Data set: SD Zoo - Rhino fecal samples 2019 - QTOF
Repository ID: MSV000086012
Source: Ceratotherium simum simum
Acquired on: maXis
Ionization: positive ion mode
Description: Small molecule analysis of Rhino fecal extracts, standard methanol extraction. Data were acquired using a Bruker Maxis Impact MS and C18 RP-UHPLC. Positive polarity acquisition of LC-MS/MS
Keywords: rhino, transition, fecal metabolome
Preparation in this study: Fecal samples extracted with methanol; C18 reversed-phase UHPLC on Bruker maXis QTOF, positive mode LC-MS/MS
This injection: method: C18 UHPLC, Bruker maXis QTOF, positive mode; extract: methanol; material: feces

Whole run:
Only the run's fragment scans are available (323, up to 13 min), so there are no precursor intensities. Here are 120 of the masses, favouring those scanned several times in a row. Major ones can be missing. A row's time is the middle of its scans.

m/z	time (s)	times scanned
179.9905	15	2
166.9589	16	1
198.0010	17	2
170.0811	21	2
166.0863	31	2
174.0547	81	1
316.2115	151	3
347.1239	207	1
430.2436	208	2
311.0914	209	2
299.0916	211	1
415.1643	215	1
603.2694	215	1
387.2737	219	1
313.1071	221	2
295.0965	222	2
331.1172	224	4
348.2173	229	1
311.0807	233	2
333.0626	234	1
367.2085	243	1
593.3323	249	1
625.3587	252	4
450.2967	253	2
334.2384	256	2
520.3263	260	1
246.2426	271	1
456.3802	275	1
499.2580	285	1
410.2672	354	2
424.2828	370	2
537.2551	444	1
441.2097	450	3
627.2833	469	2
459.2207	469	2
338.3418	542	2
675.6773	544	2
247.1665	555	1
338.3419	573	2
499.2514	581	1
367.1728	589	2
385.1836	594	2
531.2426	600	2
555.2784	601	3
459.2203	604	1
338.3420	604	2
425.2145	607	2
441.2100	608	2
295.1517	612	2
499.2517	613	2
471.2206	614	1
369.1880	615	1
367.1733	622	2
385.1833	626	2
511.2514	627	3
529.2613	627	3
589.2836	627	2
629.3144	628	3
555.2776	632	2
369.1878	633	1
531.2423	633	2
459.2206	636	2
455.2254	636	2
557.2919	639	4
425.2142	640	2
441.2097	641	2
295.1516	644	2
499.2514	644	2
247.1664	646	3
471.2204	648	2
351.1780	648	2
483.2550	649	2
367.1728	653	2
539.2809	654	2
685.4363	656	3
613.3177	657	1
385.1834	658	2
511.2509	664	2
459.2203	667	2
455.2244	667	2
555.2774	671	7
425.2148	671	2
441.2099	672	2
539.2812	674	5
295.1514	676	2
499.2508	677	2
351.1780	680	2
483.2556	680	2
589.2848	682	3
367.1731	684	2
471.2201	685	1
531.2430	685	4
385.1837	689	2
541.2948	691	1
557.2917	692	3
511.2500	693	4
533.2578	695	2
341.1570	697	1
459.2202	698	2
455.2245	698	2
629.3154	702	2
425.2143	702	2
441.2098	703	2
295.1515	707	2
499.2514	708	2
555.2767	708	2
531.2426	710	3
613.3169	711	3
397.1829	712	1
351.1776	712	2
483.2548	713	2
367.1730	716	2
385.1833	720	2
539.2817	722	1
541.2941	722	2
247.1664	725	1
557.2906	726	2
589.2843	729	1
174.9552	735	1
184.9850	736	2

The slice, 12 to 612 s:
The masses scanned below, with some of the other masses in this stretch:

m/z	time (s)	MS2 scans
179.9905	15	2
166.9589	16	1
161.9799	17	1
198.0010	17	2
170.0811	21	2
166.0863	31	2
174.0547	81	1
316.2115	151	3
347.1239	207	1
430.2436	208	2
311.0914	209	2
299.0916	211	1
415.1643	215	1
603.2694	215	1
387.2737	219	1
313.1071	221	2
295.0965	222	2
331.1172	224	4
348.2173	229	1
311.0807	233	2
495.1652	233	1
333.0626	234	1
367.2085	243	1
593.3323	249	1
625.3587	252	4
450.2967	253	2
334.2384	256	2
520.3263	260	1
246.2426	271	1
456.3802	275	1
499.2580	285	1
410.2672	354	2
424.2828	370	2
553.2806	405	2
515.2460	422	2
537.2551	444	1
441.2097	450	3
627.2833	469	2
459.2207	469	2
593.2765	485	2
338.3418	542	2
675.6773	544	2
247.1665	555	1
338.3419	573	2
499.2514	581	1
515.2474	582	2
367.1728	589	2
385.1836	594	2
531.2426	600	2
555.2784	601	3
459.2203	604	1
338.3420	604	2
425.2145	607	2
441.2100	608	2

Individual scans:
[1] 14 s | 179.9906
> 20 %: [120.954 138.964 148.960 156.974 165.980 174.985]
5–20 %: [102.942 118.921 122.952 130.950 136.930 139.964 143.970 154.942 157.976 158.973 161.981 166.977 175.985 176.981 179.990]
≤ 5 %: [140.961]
Likely inorganic or metal-containing ion. (p = 0.80)

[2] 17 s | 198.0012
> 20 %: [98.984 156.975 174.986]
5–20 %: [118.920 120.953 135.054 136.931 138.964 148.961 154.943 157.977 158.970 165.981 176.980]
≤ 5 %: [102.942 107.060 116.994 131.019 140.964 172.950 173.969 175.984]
Likely inorganic or metal-containing ion. (p = 0.80)

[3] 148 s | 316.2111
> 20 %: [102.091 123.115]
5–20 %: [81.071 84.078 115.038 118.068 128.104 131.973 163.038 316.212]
C16H30NO5+; most likely C16H29NO5 as [M+H]+. No structure assigned. (p = 0.90). Likely class: Fatty Acyls.
Peak formulas, by exact mass:
m/z 81.071 C6H9+
m/z 102.091 C5H12NO+
m/z 115.038 C5H7O3+
m/z 163.038 C9H7O3+
m/z 316.212 precursor
Possible structures for C16H29NO5 [M+H]+ (probability):
COC(=O)CCC(=O)OCCN1C(C)(C)CC(O)CC1(C)C: 11%
CC1(C)CC(OC(=O)CCCC(=O)O)CC(C)(C)N1CCO (in silico): 3%
COC(=O)CCC(=O)OC1CC(C)(C)N(CCO)C(C)(C)C1 (in silico): 3%
other: 83%

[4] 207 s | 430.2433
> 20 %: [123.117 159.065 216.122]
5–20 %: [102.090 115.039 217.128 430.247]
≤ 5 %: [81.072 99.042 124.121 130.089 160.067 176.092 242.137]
[M+H]+ of C21H35NO8, probably COC(=O)CCC(=O)OCCN1C(C)(C)CC(OC(=O)CCC(=O)OC)CC1(C)C. (p = 0.78). Likely class: Carboxylic acids and derivatives.
Peak formulas, by exact mass:
m/z 102.090 C5H12NO+
m/z 115.039 C5H7O3+ (*C(=O)CCC(=O)OC)
m/z 123.117 C9H15+
m/z 159.065 C7H11O4+ (*CCOC(=O)CCC(=O)OC)
m/z 216.122 C10H18NO4+
m/z 430.247 precursor
Possible structures for C21H35NO8 [M+H]+ (probability):
COC(=O)CCC(=O)OCCN1C(C)(C)CC(OC(=O)CCC(=O)OC)CC1(C)C: 78%
other: 22%

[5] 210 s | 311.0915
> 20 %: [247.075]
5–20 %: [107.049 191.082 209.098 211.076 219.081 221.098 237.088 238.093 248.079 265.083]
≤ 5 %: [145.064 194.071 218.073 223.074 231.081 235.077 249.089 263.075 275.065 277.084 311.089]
C18H15O5+; most likely C18H14O5 as [M+H]+. No structure assigned. (p = 0.87).
Peak formulas, by exact mass:
m/z 107.049 C7H7O+
m/z 145.064 C10H9O+
m/z 209.098 C15H13O+
m/z 211.076 C14H11O2+
m/z 219.081 C16H11O+ loss of C2H4O4
m/z 223.074 C15H11O2+ loss of C3H4O3
m/z 247.075 C17H11O2+ loss of CH2O2 + H2O
m/z 311.089 precursor

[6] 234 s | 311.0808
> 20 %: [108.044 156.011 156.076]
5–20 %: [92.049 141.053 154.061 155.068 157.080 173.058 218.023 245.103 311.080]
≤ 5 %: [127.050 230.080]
[M+H]+ of C12H14N4O4S, probably Sulfadimethoxine, COc1cc(NS(=O)(=O)c2ccc(N)cc2)nc(OC)n1. (p = 0.79). Likely class: Benzene and substituted derivatives.
Peak formulas, by exact mass:
m/z 92.049 C6H6N+ (*c1ccc(N)cc1)
m/z 108.044 C6H6NO+
m/z 154.061 C6H8N3O2+ (*Nc1cc(OC)nc(OC)n1)
m/z 156.011 C6H6NO2S+ (*S(=O)(=O)c1ccc(N)cc1)
m/z 156.076 C6H10N3O2+ (*Nc1cc(OC)nc(OC)n1)
m/z 218.023 C6H8N3O4S+ (*S(=O)(=O)Nc1cc(OC)nc(OC)n1)
m/z 245.103 C12H13N4O2+ loss of H2O2S
m/z 311.080 precursor
Possible structures for C12H14N4O4S [M+H]+ (probability):
Sulfadimethoxine, COc1cc(NS(=O)(=O)c2ccc(N)cc2)nc(OC)n1: 79%
sulphamoprine, COc1cc(OC)nc(NS(=O)(=O)c2ccc(N)cc2)n1: 9%
Sulfadoxine, COc1ncnc(NS(=O)(=O)c2ccc(N)cc2)c1OC: 5%
other: 7%

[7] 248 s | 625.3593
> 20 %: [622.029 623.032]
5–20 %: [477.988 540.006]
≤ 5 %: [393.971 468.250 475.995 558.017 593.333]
Ion formula C34H49N4O7+; adduct and structure open. This scan alone may not settle the call. Some main peaks are unassigned, so the spectrum may be mixed.

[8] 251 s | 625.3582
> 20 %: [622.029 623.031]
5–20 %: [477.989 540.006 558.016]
Ion formula C34H49N4O7+; adduct and structure open. This scan alone may not settle the call. Some main peaks are unassigned, so the spectrum may be mixed.

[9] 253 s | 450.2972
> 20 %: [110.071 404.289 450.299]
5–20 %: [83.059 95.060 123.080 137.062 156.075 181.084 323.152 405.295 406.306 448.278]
C24H40N3O5+; most likely C24H39N3O5 as [M+H]+. No structure assigned. (p = 0.77). Likely class: Carboxylic acids and derivatives.
Peak formulas, by exact mass:
m/z 95.060 C5H7N2+
m/z 110.071 C5H8N3+
m/z 123.080 C8H11O+
m/z 404.289 C23H38N3O3+ loss of CH2O2
m/z 406.306 C23H40N3O3+ loss of CO2
m/z 450.299 precursor

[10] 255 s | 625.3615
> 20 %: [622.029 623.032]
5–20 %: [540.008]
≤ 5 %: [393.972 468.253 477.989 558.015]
Ion formula C34H49N4O7+; adduct and structure open. This scan alone may not settle the call. Some main peaks are unassigned, so the spectrum may be mixed.

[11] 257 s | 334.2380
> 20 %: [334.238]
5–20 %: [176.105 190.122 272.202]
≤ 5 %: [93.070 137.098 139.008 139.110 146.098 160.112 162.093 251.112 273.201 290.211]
Tentative composition C20H32NO3+. (p = 0.79).
Peak formulas, by exact mass:
m/z 93.070 C7H9+
m/z 146.098 C10H12N+
m/z 160.112 C11H14N+
m/z 190.122 C12H16NO+
m/z 272.202 C18H26NO+ loss of C2H6O2
m/z 290.211 C18H28NO2+ loss of C2H4O
m/z 334.238 precursor

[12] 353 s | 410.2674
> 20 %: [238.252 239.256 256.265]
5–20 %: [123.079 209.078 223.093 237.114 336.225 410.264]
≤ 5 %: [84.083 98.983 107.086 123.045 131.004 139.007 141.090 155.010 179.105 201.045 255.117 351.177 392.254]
Likely the lipid LPE O-14:1 (C19H40NO6P, [M+H]+). (p = 0.89).
Peak formulas, by exact mass:
m/z 123.079 C8H11O+
m/z 155.010 C3H8O5P+
m/z 238.252 C16H32N+
m/z 256.265 C16H34NO+
m/z 392.254 C19H39NO5P+ loss of H2O
m/z 410.264 precursor

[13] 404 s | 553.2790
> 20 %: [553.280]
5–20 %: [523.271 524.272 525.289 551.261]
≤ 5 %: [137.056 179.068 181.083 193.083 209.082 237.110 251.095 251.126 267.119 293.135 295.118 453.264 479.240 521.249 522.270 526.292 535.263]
Tentative composition C30H42NaO8+. This scan alone may not settle the call.

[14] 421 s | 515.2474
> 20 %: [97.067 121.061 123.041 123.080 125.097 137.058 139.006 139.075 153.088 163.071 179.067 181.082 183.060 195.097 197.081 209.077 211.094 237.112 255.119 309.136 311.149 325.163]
Tentative composition C23H40NaO11+. This scan alone may not settle the call. (p = 0.63).
Peak formulas, by exact mass:
m/z 123.080 C8H11O+
m/z 125.097 C8H13O+
m/z 139.075 C8H11O2+
m/z 153.088 C7H14NaO2+
m/z 211.094 C9H16NaO4+
m/z 311.149 C16H23O6+

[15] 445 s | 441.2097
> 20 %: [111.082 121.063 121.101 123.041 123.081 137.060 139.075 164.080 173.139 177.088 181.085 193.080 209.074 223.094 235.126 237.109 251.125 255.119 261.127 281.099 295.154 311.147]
C20H34NaO9+; most likely C20H34O9 as [M+Na]+. No structure assigned. (p = 0.75).
Peak formulas, by exact mass:
m/z 111.082 C7H11O+
m/z 121.101 C9H13+
m/z 123.081 C8H11O+
m/z 139.075 C8H11O2+
m/z 251.125 C12H20NaO4+
m/z 281.099 C12H18NaO6+

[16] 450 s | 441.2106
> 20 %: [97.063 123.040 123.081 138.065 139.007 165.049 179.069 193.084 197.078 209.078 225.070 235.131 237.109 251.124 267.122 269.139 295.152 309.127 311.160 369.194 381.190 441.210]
C20H34NaO9+; most likely C20H34O9 as [M+Na]+. No structure assigned. This scan alone may not settle the call. (p = 0.81).
Peak formulas, by exact mass:
m/z 97.063 C4H10NaO+
m/z 123.081 C8H11O+
m/z 251.124 C12H20NaO4+
m/z 269.139 C14H21O5+
m/z 369.194 C19H29O7+
m/z 441.210 precursor

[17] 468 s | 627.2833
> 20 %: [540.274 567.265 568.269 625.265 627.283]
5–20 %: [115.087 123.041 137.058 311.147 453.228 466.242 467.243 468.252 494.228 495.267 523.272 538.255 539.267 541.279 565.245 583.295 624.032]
Tentative composition C35H39N4O7+. This scan alone may not settle the call. (p = 0.71).
Peak formulas, by exact mass:
m/z 115.087 C5H11N2O+
m/z 494.228 C27H32N3O6+
m/z 495.267 C32H35N2O3+
m/z 539.267 C32H35N4O4+ loss of C3H4O3
m/z 565.245 C33H33N4O5+ loss of C2H6O2
m/z 583.295 C34H39N4O5+ loss of CO2
m/z 627.283 precursor
Possible structures for C35H38N4O7 [M+H]+ (probability):
CCC1c2cc3[nH]c4c(c3C)C(=O)C(O)(C(=O)OC)c4c3nc(cc4[nH]c(cc(n2)C1C)c(C(C)=O)c4C)C(C)C3CCC(=O)O: 25%
other: 75%

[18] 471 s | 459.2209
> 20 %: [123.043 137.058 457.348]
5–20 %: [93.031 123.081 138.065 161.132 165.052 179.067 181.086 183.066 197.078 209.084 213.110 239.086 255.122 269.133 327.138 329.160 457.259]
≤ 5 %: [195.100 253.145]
Probably not a sample metabolite as such: magnesium adduct ion, MgC16H38N3O8Cl+. (p = 0.85)

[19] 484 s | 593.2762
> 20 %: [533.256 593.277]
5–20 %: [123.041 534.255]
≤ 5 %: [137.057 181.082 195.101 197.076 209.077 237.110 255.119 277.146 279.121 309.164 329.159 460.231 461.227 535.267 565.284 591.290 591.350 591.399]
Tentative composition C32H42NaO9+. This scan alone may not settle the call. (p = 0.69).
Peak formulas, by exact mass:
m/z 309.164 C24H21+
m/z 461.227 C27H34NaO5+
m/z 533.256 C32H37O7+
m/z 593.277 precursor

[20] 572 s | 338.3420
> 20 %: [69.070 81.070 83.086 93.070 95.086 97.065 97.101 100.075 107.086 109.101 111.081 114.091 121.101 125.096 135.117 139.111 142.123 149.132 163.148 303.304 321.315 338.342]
C22H44NO+; most likely C22H43NO as [M+H]+. No structure assigned. (p = 0.96). Likely class: Fatty Acyls.
Peak formulas, by exact mass:
m/z 69.070 C5H9+
m/z 81.070 C6H9+
m/z 83.086 C6H11+
m/z 93.070 C7H9+
m/z 95.086 C7H11+
m/z 97.065 C6H9O+
m/z 97.101 C7H13+
m/z 100.075 C5H10NO+
m/z 107.086 C8H11+
m/z 109.101 C8H13+
m/z 111.081 C7H11O+
m/z 114.091 C6H12NO+
m/z 121.101 C9H13+
m/z 125.096 C8H13O+
m/z 135.117 C10H15+
m/z 139.111 C9H15O+
m/z 142.123 C8H16NO+
m/z 149.132 C11H17+
m/z 163.148 C12H19+
m/z 303.304 C22H39+ loss of H2O + NH3
m/z 321.315 C22H41O+ loss of NH3
m/z 338.342 precursor

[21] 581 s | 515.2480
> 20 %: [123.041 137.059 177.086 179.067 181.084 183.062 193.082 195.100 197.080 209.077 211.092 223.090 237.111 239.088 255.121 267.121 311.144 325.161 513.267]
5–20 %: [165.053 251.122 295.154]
Tentative composition C23H40NaO11+. This scan alone may not settle the call. (p = 0.71).
Peak formulas, by exact mass:
m/z 239.088 C10H16NaO5+
m/z 311.144 C14H24NaO6+
m/z 325.161 C15H26NaO6+

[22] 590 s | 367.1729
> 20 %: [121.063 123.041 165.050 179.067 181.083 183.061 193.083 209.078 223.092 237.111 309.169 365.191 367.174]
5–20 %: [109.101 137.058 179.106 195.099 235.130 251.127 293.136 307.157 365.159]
C17H28NaO7+; most likely C17H28O7 as [M+Na]+. No structure assigned. This scan alone may not settle the call. (p = 0.79).
Peak formulas, by exact mass:
m/z 109.101 C8H13+
m/z 179.106 C11H15O2+
m/z 367.174 precursor

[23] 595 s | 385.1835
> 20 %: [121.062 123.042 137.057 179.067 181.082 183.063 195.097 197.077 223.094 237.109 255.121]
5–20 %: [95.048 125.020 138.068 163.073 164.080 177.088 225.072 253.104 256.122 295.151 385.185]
Tentative composition C17H30NaO8+. (p = 0.60).
Peak formulas, by exact mass:
m/z 95.048 C4H8NaO+
m/z 125.020 C4H6NaO3+
m/z 225.072 C9H14NaO5+
m/z 253.104 C11H18NaO5+
m/z 385.185 precursor

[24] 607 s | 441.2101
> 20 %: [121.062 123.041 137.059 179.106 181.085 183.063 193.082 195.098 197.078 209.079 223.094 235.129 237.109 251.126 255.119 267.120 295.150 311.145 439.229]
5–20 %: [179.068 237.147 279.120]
C20H34NaO9+; most likely C20H34O9 as [M+Na]+. No structure assigned. This scan alone may not settle the call. (p = 0.76).
Peak formulas, by exact mass:
m/z 179.106 C11H15O2+
m/z 251.126 C12H20NaO4+
m/z 279.120 C13H20NaO5+
m/z 311.145 C14H24NaO6+

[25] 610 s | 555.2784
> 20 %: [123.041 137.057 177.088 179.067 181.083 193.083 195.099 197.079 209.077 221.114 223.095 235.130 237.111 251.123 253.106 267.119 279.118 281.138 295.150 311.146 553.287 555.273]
Formula candidates: C26H44NaO11+ 0.10. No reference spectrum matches.

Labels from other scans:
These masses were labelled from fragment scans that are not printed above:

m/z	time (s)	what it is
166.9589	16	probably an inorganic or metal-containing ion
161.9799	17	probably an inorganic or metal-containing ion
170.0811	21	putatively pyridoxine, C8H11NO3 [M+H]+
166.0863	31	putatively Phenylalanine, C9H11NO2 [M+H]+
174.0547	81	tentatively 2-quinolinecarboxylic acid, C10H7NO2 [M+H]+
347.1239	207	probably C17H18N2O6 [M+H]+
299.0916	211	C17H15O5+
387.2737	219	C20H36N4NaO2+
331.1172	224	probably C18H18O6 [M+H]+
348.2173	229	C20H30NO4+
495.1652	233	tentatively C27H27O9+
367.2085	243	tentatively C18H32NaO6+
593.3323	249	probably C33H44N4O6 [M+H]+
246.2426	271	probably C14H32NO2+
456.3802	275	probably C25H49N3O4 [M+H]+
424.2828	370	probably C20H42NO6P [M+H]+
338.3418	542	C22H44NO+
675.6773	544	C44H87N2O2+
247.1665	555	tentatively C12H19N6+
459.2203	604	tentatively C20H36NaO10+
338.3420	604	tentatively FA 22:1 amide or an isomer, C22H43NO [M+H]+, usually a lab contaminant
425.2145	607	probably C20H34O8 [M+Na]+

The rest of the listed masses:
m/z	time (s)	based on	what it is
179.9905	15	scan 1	probably an inorganic or metal-containing ion
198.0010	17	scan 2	probably an inorganic or metal-containing ion
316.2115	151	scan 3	probably C16H29NO5 [M+H]+
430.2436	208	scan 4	likely COC(=O)CCC(=O)OCCN1C(C)(C)CC(OC(=O)CCC(=O)OC)CC1(C)C, C21H35NO8 [M+H]+, usually a lab contaminant
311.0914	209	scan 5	probably C18H14O5 [M+H]+
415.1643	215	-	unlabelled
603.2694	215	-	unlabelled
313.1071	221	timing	probably [M+H-H2O]+ of the molecule that gives 331.1172 (C18H18O6)
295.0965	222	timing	probably [M+H-2H2O]+ of the molecule that gives 331.1172 (C18H18O6)
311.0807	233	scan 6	likely Sulfadimethoxine, C12H14N4O4S [M+H]+, often an added standard
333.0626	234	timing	probably [M+Na]+ of the molecule that gives 311.0807 (likely Sulfadimethoxine), often an added standard
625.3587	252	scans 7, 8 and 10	probably C34H49N4O7+ (the spectrum may be mixed)
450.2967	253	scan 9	probably C24H39N3O5 [M+H]+
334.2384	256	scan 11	tentatively C20H32NO3+
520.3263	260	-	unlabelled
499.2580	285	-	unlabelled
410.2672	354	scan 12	likely LPE O-14:1, C19H40NO6P [M+H]+
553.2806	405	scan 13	tentatively C30H42NaO8+
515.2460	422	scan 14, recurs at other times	tentatively C23H40NaO11+ (perhaps background, or a peak's tail)
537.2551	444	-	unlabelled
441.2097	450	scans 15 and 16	probably C20H34O9 [M+Na]+
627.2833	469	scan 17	tentatively C35H39N4O7+
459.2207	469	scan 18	probably a magnesium adduct ion
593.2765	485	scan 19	tentatively C32H42NaO9+
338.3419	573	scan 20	probably C22H43NO [M+H]+
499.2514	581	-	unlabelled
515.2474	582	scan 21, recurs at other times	tentatively C23H40NaO11+ (perhaps background, or a peak's tail)
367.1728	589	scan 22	probably C17H28O7 [M+Na]+
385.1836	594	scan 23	tentatively C17H30NaO8+
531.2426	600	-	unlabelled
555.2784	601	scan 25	unlabelled
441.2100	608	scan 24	probably C20H34O9 [M+Na]+

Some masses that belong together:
- At 224 s, 3 masses probably come from one molecule, C18H18O6: 331.1172 [M+H]+, 313.1071 [M+H-H2O]+ and 295.0965 [M+H-2H2O]+.
- At 233 s, 2 masses probably come from one molecule, likely Sulfadimethoxine (C12H14N4O4S), often an added standard: 311.0807 [M+H]+ and 333.0626 [M+Na]+.